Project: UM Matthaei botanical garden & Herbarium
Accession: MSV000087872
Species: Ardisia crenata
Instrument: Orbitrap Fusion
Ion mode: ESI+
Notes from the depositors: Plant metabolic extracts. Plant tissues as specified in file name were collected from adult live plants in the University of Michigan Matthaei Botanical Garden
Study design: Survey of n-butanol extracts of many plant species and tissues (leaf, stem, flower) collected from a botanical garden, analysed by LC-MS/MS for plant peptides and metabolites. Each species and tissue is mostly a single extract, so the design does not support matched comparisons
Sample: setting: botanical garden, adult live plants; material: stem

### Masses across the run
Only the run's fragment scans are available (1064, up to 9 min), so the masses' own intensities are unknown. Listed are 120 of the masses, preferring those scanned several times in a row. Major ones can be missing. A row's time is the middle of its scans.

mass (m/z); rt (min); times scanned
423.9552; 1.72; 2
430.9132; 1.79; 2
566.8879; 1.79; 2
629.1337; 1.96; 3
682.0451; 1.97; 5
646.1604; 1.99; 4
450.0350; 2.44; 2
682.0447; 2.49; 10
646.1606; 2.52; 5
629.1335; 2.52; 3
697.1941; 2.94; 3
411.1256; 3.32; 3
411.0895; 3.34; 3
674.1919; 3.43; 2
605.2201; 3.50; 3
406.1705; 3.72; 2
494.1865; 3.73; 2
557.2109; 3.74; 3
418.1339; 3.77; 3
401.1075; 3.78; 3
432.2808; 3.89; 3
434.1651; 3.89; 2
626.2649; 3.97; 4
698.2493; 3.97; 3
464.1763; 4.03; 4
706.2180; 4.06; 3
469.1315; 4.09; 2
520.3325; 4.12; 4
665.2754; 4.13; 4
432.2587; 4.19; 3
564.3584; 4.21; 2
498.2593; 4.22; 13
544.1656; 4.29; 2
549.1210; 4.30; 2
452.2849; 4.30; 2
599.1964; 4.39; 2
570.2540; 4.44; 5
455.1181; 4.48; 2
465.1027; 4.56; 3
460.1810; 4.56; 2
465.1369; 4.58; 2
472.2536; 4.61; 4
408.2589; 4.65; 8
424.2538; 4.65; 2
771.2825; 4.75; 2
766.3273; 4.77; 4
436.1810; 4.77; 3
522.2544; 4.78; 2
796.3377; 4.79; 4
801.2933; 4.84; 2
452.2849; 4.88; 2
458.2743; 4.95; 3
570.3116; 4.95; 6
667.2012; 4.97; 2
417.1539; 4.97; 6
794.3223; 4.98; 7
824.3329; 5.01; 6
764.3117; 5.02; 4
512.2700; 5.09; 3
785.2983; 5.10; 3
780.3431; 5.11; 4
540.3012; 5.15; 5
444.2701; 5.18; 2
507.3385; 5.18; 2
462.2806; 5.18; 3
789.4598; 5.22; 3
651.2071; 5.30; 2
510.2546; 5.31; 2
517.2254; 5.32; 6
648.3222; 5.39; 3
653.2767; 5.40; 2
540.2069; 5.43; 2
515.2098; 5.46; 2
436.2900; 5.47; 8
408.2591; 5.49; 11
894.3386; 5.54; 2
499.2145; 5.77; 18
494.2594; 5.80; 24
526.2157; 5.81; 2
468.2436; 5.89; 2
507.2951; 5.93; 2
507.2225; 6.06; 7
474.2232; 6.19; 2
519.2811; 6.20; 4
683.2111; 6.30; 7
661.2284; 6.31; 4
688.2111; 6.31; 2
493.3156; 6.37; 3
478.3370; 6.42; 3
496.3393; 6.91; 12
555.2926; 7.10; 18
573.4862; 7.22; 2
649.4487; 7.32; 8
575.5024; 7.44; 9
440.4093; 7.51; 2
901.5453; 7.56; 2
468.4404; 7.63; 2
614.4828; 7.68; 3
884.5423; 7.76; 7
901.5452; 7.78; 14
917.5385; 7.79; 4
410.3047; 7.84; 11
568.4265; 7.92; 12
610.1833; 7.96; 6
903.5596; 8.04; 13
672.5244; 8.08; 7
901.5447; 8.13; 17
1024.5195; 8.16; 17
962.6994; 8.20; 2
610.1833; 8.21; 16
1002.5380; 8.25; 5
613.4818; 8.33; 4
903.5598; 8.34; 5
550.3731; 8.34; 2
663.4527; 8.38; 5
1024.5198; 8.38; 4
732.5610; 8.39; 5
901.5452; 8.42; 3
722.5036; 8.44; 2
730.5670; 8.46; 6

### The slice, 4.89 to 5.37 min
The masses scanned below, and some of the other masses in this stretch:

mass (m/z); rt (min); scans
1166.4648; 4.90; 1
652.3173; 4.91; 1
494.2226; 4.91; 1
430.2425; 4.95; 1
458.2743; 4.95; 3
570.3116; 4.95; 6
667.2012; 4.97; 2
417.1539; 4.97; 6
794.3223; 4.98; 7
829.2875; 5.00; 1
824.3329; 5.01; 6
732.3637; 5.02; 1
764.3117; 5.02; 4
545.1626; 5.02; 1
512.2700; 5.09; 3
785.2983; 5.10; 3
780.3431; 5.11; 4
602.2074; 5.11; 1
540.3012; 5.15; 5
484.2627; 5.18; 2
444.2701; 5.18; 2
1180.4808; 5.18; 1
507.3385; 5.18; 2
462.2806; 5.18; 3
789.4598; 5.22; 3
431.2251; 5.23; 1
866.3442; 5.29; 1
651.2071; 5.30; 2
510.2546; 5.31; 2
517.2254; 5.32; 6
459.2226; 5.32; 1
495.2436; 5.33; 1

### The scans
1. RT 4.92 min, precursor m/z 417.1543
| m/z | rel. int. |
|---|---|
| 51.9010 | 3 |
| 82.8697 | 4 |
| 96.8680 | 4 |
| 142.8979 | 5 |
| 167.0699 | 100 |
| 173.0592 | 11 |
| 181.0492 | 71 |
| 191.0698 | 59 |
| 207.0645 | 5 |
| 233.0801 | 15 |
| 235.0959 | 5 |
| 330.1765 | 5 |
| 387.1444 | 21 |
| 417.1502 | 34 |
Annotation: Composition C22H25O8+; not identified further. Likely class: Furanoid lignans.
Annotated peaks: 167.0699 = C9H11O3+ | 173.0592 = C11H9O2+ | 181.0492 = C9H9O4+ | 191.0698 = C11H11O3+ | 207.0645 = C11H11O4+ | 233.0801 = C13H13O4+ | 235.0959 = C13H15O4+ | 387.1444 = C21H23O7+ | 417.1502 = precursor

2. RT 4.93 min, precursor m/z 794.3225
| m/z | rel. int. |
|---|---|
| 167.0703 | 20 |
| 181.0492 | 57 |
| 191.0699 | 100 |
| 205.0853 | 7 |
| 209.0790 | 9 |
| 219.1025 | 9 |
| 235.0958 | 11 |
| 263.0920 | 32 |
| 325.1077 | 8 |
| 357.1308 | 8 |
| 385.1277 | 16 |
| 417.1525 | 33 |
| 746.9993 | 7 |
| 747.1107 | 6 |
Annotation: Composition C38H52NO17+; not identified further. Likely class: Lignan glycosides.
Annotated peaks: 167.0703 = C9H11O3+ | 181.0492 = C9H9O4+ | 191.0699 = C11H11O3+ | 205.0853 = C12H13O3+ | 219.1025 = C13H15O3+ | 235.0958 = C13H15O4+ | 263.0920 = C14H15O5+ | 325.1077 = C19H17O5+ | 385.1277 = C21H21O7+ | 417.1525 = C32H19N+•

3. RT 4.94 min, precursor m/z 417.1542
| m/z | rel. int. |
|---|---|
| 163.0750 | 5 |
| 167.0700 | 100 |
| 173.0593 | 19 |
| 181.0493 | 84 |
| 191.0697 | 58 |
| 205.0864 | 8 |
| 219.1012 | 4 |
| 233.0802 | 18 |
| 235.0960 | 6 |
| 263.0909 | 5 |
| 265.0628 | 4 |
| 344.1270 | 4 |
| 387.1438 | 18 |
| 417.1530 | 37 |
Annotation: Composition C22H25O8+; not identified further. Likely class: Furanoid lignans.
Annotated peaks: 163.0750 = C10H11O2+ | 167.0700 = C9H11O3+ | 173.0593 = C11H9O2+ | 181.0493 = C9H9O4+ | 191.0697 = C11H11O3+ | 205.0864 = C12H13O3+ | 233.0802 = C13H13O4+ | 235.0960 = C13H15O4+ | 263.0909 = C14H15O5+ | 387.1438 = C21H23O7+ | 417.1530 = precursor

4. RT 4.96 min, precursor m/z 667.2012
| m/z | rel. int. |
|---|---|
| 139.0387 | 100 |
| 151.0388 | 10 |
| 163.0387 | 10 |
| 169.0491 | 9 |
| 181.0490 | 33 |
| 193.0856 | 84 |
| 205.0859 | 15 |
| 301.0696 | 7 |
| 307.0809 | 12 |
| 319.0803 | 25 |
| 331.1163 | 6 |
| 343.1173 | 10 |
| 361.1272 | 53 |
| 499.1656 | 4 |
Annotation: Likely formula C34H34O14 ([M+H]+, ion C34H35O14+).
Annotated peaks: 139.0387 = C7H7O3+ | 151.0388 = C8H7O3+ | 163.0387 = C9H7O3+ | 169.0491 = C8H9O4+ | 181.0490 = C9H9O4+ | 193.0856 = C11H13O3+ | 205.0859 = C12H13O3+ | 307.0809 = C15H15O7+ | 319.0803 = C16H15O7+ | 343.1173 = C19H19O6+ | 361.1272 = C19H21O7+

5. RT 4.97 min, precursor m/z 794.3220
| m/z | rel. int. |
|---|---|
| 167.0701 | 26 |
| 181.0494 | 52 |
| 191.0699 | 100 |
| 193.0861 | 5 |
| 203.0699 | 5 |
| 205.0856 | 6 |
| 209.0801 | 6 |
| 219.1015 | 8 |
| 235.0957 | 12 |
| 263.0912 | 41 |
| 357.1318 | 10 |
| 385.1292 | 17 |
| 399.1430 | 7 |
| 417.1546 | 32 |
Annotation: Likely formula C38H48O17 ([M+NH4]+, ion C38H52NO17+).
Annotated peaks: 167.0701 = C9H11O3+ | 181.0494 = C9H9O4+ | 191.0699 = C11H11O3+ | 193.0861 = C11H13O3+ | 203.0699 = C12H11O3+ | 205.0856 = C12H13O3+ | 209.0801 = C11H13O4+ | 219.1015 = C13H15O3+ | 235.0957 = C13H15O4+ | 263.0912 = C14H15O5+ | 385.1292 = C21H21O7+ | 399.1430 = C22H23O7+ | 417.1546 = C22H25O8+

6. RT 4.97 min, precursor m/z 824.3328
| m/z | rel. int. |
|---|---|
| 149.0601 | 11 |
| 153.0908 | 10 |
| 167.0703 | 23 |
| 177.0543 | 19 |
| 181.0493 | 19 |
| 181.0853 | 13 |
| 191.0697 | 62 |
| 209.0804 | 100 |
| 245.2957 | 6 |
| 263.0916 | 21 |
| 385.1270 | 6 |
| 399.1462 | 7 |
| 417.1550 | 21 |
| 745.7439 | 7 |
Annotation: Likely formula C39H50O18 ([M+NH4]+, ion C39H54NO18+).
Structure candidates for C39H50O18 [M+NH4]+, most likely first: COc1cc(C2OCC3C(c4cc(OC)c(OC(CO)C(O)c5cc(OC)c(OC6OC(CO)C(O)C(O)C6O)c(OC)c5)c(OC)c4)OCC23)cc(OC)c1O, p=9% | COc1cc(C(O)C(CO)Oc2c(OC)cc(C3OCC4C(c5cc(OC)c(OC6OC(CO)C(O)C(O)C6O)c(OC)c5)OCC34)cc2OC)cc(OC)c1O, p=7% | other, p=84%
Annotated peaks: 149.0601 = C9H9O2+ | 153.0908 = C9H13O2+ | 167.0703 = C9H11O3+ | 177.0543 = C10H9O3+ | 181.0493 = C9H9O4+ | 181.0853 = C10H13O3+ | 191.0697 = C11H11O3+ | 209.0804 = C11H13O4+ | 263.0916 = C14H15O5+ | 417.1550 = C22H25O8+

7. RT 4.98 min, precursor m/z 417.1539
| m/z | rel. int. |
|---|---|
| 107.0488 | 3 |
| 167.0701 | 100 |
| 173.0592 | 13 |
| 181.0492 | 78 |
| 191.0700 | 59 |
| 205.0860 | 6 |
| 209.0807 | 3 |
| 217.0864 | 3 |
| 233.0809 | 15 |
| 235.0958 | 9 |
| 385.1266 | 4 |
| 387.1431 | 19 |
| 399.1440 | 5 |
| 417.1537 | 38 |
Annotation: Composition C22H25O8+; not identified further.
Annotated peaks: 167.0701 = C9H11O3+ | 173.0592 = C11H9O2+ | 181.0492 = C9H9O4+ | 191.0700 = C11H11O3+ | 205.0860 = C12H13O3+ | 233.0809 = C13H13O4+ | 235.0958 = C13H15O4+ | 387.1431 = C21H23O7+ | 399.1440 = C22H23O7+ | 417.1537 = precursor

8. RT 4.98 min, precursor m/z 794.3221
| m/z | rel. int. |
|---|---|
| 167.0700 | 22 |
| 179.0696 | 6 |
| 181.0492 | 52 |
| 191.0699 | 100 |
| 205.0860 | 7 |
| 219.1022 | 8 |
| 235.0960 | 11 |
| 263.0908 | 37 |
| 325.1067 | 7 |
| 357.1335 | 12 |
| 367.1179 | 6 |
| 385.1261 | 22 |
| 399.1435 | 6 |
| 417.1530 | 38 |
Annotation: Likely formula C38H48O17 ([M+NH4]+, ion C38H52NO17+).
Annotated peaks: 167.0700 = C9H11O3+ | 179.0696 = C10H11O3+ | 181.0492 = C9H9O4+ | 191.0699 = C11H11O3+ | 205.0860 = C12H13O3+ | 219.1022 = C13H15O3+ | 235.0960 = C13H15O4+ | 263.0908 = C14H15O5+ | 325.1067 = C19H17O5+ | 357.1335 = C20H21O6+ | 367.1179 = C21H19O6+ | 399.1435 = C22H23O7+

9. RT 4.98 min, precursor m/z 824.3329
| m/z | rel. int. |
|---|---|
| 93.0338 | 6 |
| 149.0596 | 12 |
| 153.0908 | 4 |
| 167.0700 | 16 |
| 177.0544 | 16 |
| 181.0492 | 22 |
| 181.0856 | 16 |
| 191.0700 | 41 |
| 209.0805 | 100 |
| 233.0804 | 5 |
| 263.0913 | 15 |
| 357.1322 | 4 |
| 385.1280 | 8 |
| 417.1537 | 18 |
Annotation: Likely formula C39H50O18 ([M+NH4]+, ion C39H54NO18+). Likely class: Lignan glycosides.
Structure candidates for C39H50O18 [M+NH4]+, most likely first: COc1cc(C2OCC3C(c4cc(OC)c(OC(CO)C(O)c5cc(OC)c(OC6OC(CO)C(O)C(O)C6O)c(OC)c5)c(OC)c4)OCC23)cc(OC)c1O, p=9% | COc1cc(C(O)C(CO)Oc2c(OC)cc(C3OCC4C(c5cc(OC)c(OC6OC(CO)C(O)C(O)C6O)c(OC)c5)OCC34)cc2OC)cc(OC)c1O, p=7% | other, p=84%
Annotated peaks: 93.0338 = C6H5O+ | 149.0596 = C9H9O2+ | 153.0908 = C9H13O2+ | 167.0700 = C9H11O3+ | 177.0544 = C10H9O3+ | 181.0492 = C9H9O4+ | 181.0856 = C10H13O3+ | 191.0700 = C11H11O3+ | 209.0805 = C11H13O4+ | 233.0804 = C13H13O4+ | 263.0913 = C14H15O5+ | 385.1280 = C21H21O7+ | 417.1537 = C22H25O8+

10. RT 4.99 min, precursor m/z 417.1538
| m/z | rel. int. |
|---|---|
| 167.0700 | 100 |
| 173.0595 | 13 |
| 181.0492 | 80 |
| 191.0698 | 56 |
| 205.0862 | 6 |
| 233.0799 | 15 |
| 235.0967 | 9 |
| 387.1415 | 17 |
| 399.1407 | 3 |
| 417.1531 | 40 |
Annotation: Composition C22H25O8+; not identified further.
Annotated peaks: 167.0700 = C9H11O3+ | 173.0595 = C11H9O2+ | 181.0492 = C9H9O4+ | 191.0698 = C11H11O3+ | 205.0862 = C12H13O3+ | 233.0799 = C13H13O4+ | 235.0967 = C13H15O4+ | 417.1531 = precursor

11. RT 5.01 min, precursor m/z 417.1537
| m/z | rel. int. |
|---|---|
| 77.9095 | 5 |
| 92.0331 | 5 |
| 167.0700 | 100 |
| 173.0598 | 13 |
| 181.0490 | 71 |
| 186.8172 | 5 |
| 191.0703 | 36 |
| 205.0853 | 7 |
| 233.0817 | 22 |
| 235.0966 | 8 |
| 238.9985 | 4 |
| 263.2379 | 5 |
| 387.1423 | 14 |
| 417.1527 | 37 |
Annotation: Composition C22H25O8+; not identified further.
Annotated peaks: 167.0700 = C9H11O3+ | 173.0598 = C11H9O2+ | 181.0490 = C9H9O4+ | 191.0703 = C11H11O3+ | 205.0853 = C12H13O3+ | 233.0817 = C13H13O4+ | 235.0966 = C13H15O4+ | 417.1527 = precursor

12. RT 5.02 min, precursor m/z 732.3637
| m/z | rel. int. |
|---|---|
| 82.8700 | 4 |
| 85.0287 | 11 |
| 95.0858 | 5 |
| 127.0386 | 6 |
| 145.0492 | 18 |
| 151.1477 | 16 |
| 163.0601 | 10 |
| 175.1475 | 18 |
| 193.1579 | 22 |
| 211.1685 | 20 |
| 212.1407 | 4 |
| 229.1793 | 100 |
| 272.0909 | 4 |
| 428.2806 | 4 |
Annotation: Best ion formula, uncertain: C31H58NO18+.
Structure candidates for C31H54O18 [M+NH4]+, most likely first: CCCC(=O)CCCCCC(=O)CCCOC1OC(COC2OC(CO)C(O)C(O)C2O)C(O)C(OC2OC(CO)C(O)C(O)C2O)C1O, p=34% | other, p=66%
Annotated peaks: 85.0287 = C4H5O2+ | 95.0858 = C7H11+ | 127.0386 = C6H7O3+ | 145.0492 = C6H9O4+ | 151.1477 = C11H19+ | 163.0601 = C6H11O5+ | 175.1475 = C13H19+ | 193.1579 = C13H21O+ | 211.1685 = C13H23O2+ | 229.1793 = C13H25O3+

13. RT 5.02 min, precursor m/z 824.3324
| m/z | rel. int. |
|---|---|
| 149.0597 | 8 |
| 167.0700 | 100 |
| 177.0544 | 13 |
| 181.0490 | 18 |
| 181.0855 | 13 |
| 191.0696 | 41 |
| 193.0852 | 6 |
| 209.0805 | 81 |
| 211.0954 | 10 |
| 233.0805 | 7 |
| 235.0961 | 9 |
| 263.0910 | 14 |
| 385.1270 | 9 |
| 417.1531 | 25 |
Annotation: Likely formula C39H50O18 ([M+NH4]+, ion C39H54NO18+).
Structure candidates for C39H50O18 [M+NH4]+, most likely first: COc1cc(C2OCC3C(c4cc(OC)c(OC(CO)C(O)c5cc(OC)c(OC6OC(CO)C(O)C(O)C6O)c(OC)c5)c(OC)c4)OCC23)cc(OC)c1O, p=9% | COc1cc(C(O)C(CO)Oc2c(OC)cc(C3OCC4C(c5cc(OC)c(OC6OC(CO)C(O)C(O)C6O)c(OC)c5)OCC34)cc2OC)cc(OC)c1O, p=7% | other, p=84%
Annotated peaks: 149.0597 = C9H9O2+ | 167.0700 = C9H11O3+ | 177.0544 = C10H9O3+ | 181.0490 = C9H9O4+ | 181.0855 = C10H13O3+ | 191.0696 = C11H11O3+ | 193.0852 = C11H13O3+ | 209.0805 = C11H13O4+ | 233.0805 = C13H13O4+ | 235.0961 = C13H15O4+ | 263.0910 = C14H15O5+

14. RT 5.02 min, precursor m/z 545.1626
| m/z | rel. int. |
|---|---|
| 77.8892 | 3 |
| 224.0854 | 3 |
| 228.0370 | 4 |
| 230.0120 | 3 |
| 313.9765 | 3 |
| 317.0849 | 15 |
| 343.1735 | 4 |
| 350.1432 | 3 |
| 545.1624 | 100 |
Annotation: Best ion formula, uncertain: C25H30NaO12+.

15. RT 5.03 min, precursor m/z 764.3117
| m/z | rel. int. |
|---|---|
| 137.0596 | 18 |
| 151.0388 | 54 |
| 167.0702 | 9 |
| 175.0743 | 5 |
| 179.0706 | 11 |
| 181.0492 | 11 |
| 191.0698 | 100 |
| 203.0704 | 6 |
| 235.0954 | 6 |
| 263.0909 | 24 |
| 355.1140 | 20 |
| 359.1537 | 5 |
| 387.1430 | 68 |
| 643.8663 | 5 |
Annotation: [M+NH4]+ of C37H46O16; a weak lead is COc1cc(C2OC(c3cc(OC)c(OC(CO)C(O)c4ccc(OC5OC(CO)C(O)C(O)C5O)c(OC)c4)c(OC)c3)C3COCC23)ccc1O or something close to it. Likely class: Lignan glycosides.
Annotated peaks: 137.0596 = C8H9O2+ | 151.0388 = C8H7O3+ | 167.0702 = C9H11O3+ | 179.0706 = C10H11O3+ | 181.0492 = C9H9O4+ | 191.0698 = C11H11O3+ | 203.0704 = C12H11O3+ | 263.0909 = C14H15O5+ | 387.1430 = C21H23O7+

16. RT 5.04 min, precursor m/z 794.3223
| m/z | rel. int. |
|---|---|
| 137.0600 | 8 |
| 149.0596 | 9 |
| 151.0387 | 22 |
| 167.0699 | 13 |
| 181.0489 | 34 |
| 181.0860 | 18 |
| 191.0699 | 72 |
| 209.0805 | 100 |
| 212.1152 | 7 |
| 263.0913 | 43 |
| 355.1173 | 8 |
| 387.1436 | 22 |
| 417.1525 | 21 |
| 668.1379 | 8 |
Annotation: Composition C38H52NO17+; not identified further. Likely class: Lignan glycosides.
Annotated peaks: 137.0600 = C8H9O2+ | 149.0596 = C9H9O2+ | 151.0387 = C8H7O3+ | 167.0699 = C9H11O3+ | 181.0489 = C9H9O4+ | 181.0860 = C10H13O3+ | 191.0699 = C11H11O3+ | 209.0805 = C11H13O4+ | 263.0913 = C14H15O5+ | 355.1173 = C20H19O6+ | 387.1436 = C21H23O7+ | 417.1525 = C32H19N+•

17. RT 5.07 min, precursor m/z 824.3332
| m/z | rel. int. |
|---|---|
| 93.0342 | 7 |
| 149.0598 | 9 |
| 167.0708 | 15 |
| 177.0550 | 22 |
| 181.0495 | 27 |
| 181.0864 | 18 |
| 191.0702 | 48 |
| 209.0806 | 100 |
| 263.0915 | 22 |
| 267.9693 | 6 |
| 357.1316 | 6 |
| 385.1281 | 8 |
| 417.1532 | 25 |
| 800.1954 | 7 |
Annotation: Likely formula C39H50O18 ([M+NH4]+, ion C39H54NO18+). Likely class: Lignan glycosides.
Structure candidates for C39H50O18 [M+NH4]+, most likely first: COc1cc(C2OCC3C(c4cc(OC)c(OC(CO)C(O)c5cc(OC)c(OC6OC(CO)C(O)C(O)C6O)c(OC)c5)c(OC)c4)OCC23)cc(OC)c1O, p=9% | COc1cc(C(O)C(CO)Oc2c(OC)cc(C3OCC4C(c5cc(OC)c(OC6OC(CO)C(O)C(O)C6O)c(OC)c5)OCC34)cc2OC)cc(OC)c1O, p=7% | other, p=84%
Annotated peaks: 93.0342 = C6H5O+ | 149.0598 = C9H9O2+ | 167.0708 = C9H11O3+ | 177.0550 = C10H9O3+ | 181.0495 = C9H9O4+ | 181.0864 = C10H13O3+ | 191.0702 = C11H11O3+ | 209.0806 = C11H13O4+ | 263.0915 = C14H15O5+ | 385.1281 = C21H21O7+ | 417.1532 = C22H25O8+

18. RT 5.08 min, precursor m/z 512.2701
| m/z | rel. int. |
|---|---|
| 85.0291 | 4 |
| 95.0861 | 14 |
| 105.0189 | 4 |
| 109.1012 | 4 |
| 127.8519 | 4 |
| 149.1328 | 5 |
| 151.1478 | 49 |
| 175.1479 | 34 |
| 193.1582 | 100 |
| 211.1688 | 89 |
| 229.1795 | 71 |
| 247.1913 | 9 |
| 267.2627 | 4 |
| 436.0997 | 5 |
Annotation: Likely formula C22H38O12 ([M+NH4]+, ion C22H42NO12+).
Annotated peaks: 85.0291 = C4H5O2+ | 95.0861 = C7H11+ | 149.1328 = C11H17+ | 151.1478 = C11H19+ | 175.1479 = C13H19+ | 193.1582 = C13H21O+ | 211.1688 = C13H23O2+ | 229.1795 = C13H25O3+ | 247.1913 = C13H27O4+

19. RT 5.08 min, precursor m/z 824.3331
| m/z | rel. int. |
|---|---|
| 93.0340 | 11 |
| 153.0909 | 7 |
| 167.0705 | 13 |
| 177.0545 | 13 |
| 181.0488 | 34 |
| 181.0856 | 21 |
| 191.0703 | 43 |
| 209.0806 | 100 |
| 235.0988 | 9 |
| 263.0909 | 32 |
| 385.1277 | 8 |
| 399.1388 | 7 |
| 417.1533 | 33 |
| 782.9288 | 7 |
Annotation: Likely formula C39H50O18 ([M+NH4]+, ion C39H54NO18+). Likely class: Lignan glycosides.
Structure candidates for C39H50O18 [M+NH4]+, most likely first: COc1cc(C2OCC3C(c4cc(OC)c(OC(CO)C(O)c5cc(OC)c(OC6OC(CO)C(O)C(O)C6O)c(OC)c5)c(OC)c4)OCC23)cc(OC)c1O, p=9% | COc1cc(C(O)C(CO)Oc2c(OC)cc(C3OCC4C(c5cc(OC)c(OC6OC(CO)C(O)C(O)C6O)c(OC)c5)OCC34)cc2OC)cc(OC)c1O, p=7% | other, p=84%
Annotated peaks: 93.0340 = C6H5O+ | 153.0909 = C9H13O2+ | 167.0705 = C9H11O3+ | 177.0545 = C10H9O3+ | 181.0488 = C9H9O4+ | 181.0856 = C10H13O3+ | 191.0703 = C11H11O3+ | 209.0806 = C11H13O4+ | 263.0909 = C14H15O5+ | 385.1277 = C21H21O7+ | 399.1388 = C29H19O2+ | 417.1533 = C22H25O8+

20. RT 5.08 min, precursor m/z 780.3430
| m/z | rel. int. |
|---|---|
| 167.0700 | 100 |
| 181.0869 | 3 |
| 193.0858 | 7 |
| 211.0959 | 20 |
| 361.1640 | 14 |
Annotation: Likely formula C38H50O16 ([M+NH4]+, ion C38H54NO16+).
Annotated peaks: 167.0700 = C9H11O3+ | 193.0858 = C11H13O3+ | 211.0959 = C11H15O4+ | 361.1640 = C20H25O6+

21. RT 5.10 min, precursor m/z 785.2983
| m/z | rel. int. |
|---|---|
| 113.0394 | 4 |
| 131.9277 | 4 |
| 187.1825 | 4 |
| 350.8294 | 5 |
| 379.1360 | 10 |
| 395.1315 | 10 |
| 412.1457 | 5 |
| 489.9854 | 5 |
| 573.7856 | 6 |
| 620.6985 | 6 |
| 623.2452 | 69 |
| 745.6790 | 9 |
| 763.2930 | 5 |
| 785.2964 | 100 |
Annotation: Comes out with scan 20, and together they fit one molecule, C38H50O16, as [M+NH4]+ there and [M+Na]+ here. That would make the ion C38H50NaO16+.
Annotated peaks: 113.0394 = C9H5+ | 379.1360 = C17H24NaO8+ | 395.1315 = C17H24NaO9+ | 623.2452 = C32H40NaO11+ | 785.2964 = precursor

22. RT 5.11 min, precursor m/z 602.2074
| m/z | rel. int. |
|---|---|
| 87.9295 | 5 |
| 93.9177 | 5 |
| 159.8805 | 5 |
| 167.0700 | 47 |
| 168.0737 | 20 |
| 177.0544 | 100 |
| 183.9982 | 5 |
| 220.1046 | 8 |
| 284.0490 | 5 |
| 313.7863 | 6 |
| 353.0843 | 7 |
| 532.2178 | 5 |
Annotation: Best ion formula, uncertain: C26H36NO15+.
Annotated peaks: 167.0700 = C9H11O3+ | 177.0544 = C10H9O3+

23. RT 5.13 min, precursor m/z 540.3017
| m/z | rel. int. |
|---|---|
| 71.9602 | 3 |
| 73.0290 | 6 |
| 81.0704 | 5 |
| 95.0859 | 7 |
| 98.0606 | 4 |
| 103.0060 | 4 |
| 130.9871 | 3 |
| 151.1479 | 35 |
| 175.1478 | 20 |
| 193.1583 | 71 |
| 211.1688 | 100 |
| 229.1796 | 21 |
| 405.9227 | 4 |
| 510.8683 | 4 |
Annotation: Likely formula C24H42O12 ([M+NH4]+, ion C24H46NO12+).
Annotated peaks: 73.0290 = C3H5O2+ | 81.0704 = C6H9+ | 95.0859 = C7H11+ | 151.1479 = C11H19+ | 175.1478 = C13H19+ | 193.1583 = C13H21O+ | 211.1688 = C13H23O2+ | 229.1796 = C13H25O3+

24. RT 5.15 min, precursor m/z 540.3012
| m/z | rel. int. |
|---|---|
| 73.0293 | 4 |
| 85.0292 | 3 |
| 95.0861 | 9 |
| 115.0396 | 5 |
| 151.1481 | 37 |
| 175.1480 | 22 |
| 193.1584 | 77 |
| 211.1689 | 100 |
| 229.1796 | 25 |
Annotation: Likely formula C24H42O12 ([M+NH4]+, ion C24H46NO12+).
Annotated peaks: 73.0293 = C3H5O2+ | 95.0861 = C7H11+ | 115.0396 = C5H7O3+ | 151.1481 = C11H19+ | 175.1480 = C13H19+ | 193.1584 = C13H21O+ | 211.1689 = C13H23O2+ | 229.1796 = C13H25O3+

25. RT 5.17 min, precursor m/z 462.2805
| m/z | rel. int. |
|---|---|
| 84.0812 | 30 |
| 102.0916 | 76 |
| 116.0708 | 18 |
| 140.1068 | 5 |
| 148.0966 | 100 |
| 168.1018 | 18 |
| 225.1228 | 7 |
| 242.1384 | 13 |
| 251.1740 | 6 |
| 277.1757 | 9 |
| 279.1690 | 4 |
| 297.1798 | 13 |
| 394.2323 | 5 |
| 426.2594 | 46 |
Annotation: Composition C21H40N3O8+; not identified further. Another ion of the same compound would help confirm this.
Annotated peaks: 84.0812 = C5H10N+ | 102.0916 = C5H12NO+ | 116.0708 = C5H10NO2+ | 140.1068 = C8H14NO+ | 148.0966 = C6H14NO3+ | 168.1018 = C9H14NO2+ | 225.1228 = C11H17N2O3+ | 242.1384 = C12H20NO4+ | 277.1757 = C12H25N2O5+ | 426.2594 = C21H36N3O6+

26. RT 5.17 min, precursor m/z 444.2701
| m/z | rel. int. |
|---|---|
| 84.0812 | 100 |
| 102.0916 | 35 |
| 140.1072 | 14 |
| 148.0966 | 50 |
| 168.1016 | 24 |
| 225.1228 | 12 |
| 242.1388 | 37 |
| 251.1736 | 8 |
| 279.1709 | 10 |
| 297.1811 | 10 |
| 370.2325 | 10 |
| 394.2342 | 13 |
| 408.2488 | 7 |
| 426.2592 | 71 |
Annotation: Likely formula C21H37N3O7 ([M+H]+, ion C21H38N3O7+).
Annotated peaks: 84.0812 = C5H10N+ | 102.0916 = C5H12NO+ | 140.1072 = C8H14NO+ | 148.0966 = C6H14NO3+ | 168.1016 = C9H14NO2+ | 225.1228 = C11H17N2O3+ | 242.1388 = C12H20NO4+ | 279.1709 = C15H23N2O3+ | 297.1811 = C15H25N2O4+ | 394.2342 = C20H32N3O5+ | 408.2488 = C21H34N3O5+ | 426.2592 = C21H36N3O6+

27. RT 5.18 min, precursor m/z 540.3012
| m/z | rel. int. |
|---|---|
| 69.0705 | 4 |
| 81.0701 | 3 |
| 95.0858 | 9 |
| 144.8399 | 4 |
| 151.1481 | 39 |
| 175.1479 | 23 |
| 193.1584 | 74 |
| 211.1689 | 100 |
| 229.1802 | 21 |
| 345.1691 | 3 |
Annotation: Likely formula C24H42O12 ([M+NH4]+, ion C24H46NO12+).
Annotated peaks: 69.0705 = C5H9+ | 95.0858 = C7H11+ | 151.1481 = C11H19+ | 175.1479 = C13H19+ | 193.1584 = C13H21O+ | 211.1689 = C13H23O2+ | 229.1802 = C13H25O3+

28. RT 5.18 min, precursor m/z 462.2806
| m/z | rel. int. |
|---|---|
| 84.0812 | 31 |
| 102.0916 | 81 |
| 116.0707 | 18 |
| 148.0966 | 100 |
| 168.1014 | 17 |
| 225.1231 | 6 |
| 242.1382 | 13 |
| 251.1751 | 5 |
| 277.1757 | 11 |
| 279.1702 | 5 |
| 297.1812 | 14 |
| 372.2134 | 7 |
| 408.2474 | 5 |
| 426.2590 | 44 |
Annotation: Composition C21H40N3O8+; not identified further. Another ion of the same compound would help confirm this.
Annotated peaks: 84.0812 = C5H10N+ | 102.0916 = C5H12NO+ | 116.0707 = C5H10NO2+ | 148.0966 = C6H14NO3+ | 168.1014 = C9H14NO2+ | 225.1231 = C11H17N2O3+ | 242.1382 = C12H20NO4+ | 251.1751 = C14H23N2O2+ | 277.1757 = C12H25N2O5+ | 297.1812 = C15H25N2O4+ | 372.2134 = C17H30N3O6+ | 426.2590 = C21H36N3O6+

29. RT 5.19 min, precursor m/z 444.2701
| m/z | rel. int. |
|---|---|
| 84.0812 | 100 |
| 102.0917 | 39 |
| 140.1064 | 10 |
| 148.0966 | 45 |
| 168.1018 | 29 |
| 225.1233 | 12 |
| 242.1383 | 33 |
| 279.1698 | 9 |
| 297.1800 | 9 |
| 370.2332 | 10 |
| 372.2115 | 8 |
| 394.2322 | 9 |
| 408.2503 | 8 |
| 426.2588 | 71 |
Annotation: Likely formula C21H37N3O7 ([M+H]+, ion C21H38N3O7+).
Annotated peaks: 84.0812 = C5H10N+ | 102.0917 = C5H12NO+ | 140.1064 = C8H14NO+ | 148.0966 = C6H14NO3+ | 168.1018 = C9H14NO2+ | 225.1233 = C11H17N2O3+ | 242.1383 = C12H20NO4+ | 279.1698 = C15H23N2O3+ | 297.1800 = C15H25N2O4+ | 370.2332 = C18H32N3O5+ | 408.2503 = C21H34N3O5+ | 426.2588 = C21H36N3O6+

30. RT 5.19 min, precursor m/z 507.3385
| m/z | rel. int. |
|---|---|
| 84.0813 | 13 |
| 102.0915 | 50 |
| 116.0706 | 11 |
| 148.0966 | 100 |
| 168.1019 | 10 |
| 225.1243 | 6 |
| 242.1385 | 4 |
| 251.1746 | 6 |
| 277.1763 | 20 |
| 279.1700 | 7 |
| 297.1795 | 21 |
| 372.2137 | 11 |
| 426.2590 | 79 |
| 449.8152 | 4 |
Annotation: Low-mass fragments fit 168.1019 C9H14NO2+, 148.0966 C6H14NO3+, 116.0706 C5H10NO2+, 102.0915 C5H12NO+, 84.0813 C5H10N+. Formula candidates: C23H47N4O8+, score 0.08.

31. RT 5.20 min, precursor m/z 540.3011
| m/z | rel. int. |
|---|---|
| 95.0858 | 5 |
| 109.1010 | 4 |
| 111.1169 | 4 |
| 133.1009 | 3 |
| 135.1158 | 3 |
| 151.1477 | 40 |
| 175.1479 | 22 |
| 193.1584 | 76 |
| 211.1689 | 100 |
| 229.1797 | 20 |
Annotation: Likely formula C24H42O12 ([M+NH4]+, ion C24H46NO12+).
Annotated peaks: 95.0858 = C7H11+ | 151.1477 = C11H19+ | 175.1479 = C13H19+ | 193.1584 = C13H21O+ | 211.1689 = C13H23O2+ | 229.1797 = C13H25O3+

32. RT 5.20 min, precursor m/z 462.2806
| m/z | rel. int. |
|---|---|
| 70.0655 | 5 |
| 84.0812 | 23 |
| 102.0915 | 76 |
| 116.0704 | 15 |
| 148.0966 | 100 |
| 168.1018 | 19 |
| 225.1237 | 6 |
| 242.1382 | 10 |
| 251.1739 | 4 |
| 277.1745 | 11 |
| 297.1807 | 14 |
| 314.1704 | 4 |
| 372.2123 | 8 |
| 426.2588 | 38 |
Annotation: Composition C21H40N3O8+; not identified further. Another ion of the same compound would help confirm this.
Annotated peaks: 70.0655 = C4H8N+ | 84.0812 = C5H10N+ | 102.0915 = C5H12NO+ | 116.0704 = C5H10NO2+ | 148.0966 = C6H14NO3+ | 168.1018 = C9H14NO2+ | 225.1237 = C11H17N2O3+ | 242.1382 = C12H20NO4+ | 297.1807 = C15H25N2O4+ | 314.1704 = C14H24N3O5+ | 372.2123 = C17H30N3O6+ | 426.2588 = C21H36N3O6+

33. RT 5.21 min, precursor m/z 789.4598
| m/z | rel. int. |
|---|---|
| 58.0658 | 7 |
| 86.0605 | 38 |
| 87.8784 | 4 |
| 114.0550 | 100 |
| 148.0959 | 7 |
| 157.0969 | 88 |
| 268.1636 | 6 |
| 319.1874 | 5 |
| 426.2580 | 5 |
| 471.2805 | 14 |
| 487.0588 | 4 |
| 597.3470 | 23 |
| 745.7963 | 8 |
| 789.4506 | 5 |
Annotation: Low-mass fragments fit 157.0969 C7H13N2O2+, 114.0550 C5H8NO2+, 86.0605 C4H8NO+.

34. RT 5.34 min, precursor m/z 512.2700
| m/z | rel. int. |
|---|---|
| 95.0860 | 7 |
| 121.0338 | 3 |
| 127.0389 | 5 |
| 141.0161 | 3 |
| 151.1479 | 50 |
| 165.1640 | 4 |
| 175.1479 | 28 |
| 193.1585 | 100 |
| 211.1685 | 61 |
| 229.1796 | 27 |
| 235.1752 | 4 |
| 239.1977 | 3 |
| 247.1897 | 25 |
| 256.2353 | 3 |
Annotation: Likely formula C22H38O12 ([M+NH4]+, ion C22H42NO12+).
Annotated peaks: 95.0860 = C7H11+ | 127.0389 = C6H7O3+ | 151.1479 = C11H19+ | 175.1479 = C13H19+ | 193.1585 = C13H21O+ | 211.1685 = C13H23O2+ | 229.1796 = C13H25O3+ | 247.1897 = C13H27O4+

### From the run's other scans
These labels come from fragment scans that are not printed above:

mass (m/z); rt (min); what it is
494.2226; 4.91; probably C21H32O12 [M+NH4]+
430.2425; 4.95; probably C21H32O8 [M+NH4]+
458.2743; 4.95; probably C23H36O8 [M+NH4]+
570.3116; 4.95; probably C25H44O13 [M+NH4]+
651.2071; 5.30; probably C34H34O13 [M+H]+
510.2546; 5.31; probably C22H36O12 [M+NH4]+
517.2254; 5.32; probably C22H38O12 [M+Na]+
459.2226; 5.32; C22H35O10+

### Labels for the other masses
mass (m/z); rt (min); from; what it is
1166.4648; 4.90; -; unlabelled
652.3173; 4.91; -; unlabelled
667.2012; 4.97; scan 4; probably C34H34O14 [M+H]+
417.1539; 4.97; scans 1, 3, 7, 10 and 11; C22H25O8+
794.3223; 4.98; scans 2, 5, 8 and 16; probably C38H48O17 [M+NH4]+
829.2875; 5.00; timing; probably [M+Na]+ of the molecule that gives 824.3329 (C39H50O18)
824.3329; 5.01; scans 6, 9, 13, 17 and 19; probably C39H50O18 [M+NH4]+
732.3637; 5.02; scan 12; tentatively C31H58NO18+
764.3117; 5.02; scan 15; tentatively COc1cc(C2OC(c3cc(OC)c(OC(CO)C(O)c4ccc(OC5OC(CO)C(O)C(O)C5O)c(OC)c4)c(OC)c3)C3COCC23)ccc1O or an isomer, C37H46O16 [M+NH4]+
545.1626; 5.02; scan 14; tentatively C25H30NaO12+
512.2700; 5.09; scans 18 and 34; probably C22H38O12 [M+NH4]+
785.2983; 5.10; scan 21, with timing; probably [M+Na]+ of the molecule that gives 780.3431 (C38H50O16)
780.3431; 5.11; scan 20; probably C38H50O16 [M+NH4]+
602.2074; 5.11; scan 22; tentatively C26H36NO15+
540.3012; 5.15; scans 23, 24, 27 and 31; probably C24H42O12 [M+NH4]+
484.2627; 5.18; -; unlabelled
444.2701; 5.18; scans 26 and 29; probably C21H37N3O7 [M+H]+
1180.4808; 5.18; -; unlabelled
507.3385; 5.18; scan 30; unlabelled
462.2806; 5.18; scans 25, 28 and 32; probably C21H40N3O8+
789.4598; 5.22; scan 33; unlabelled
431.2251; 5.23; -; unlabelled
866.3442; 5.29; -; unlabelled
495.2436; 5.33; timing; probably [M+H]+ of the molecule that gives 517.2254 (C22H38O12)

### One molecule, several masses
- At 5.01 min, 2 masses probably come from one molecule, C39H50O18: 824.3329 [M+NH4]+ and 829.2875 [M+Na]+.
- At 5.11 min, 2 masses probably come from one molecule, C38H50O16: 780.3431 [M+NH4]+ and 785.2983 [M+Na]+.
- At 5.32 min, 2 masses probably come from one molecule, C22H38O12: 517.2254 [M+Na]+ and 495.2436 [M+H]+.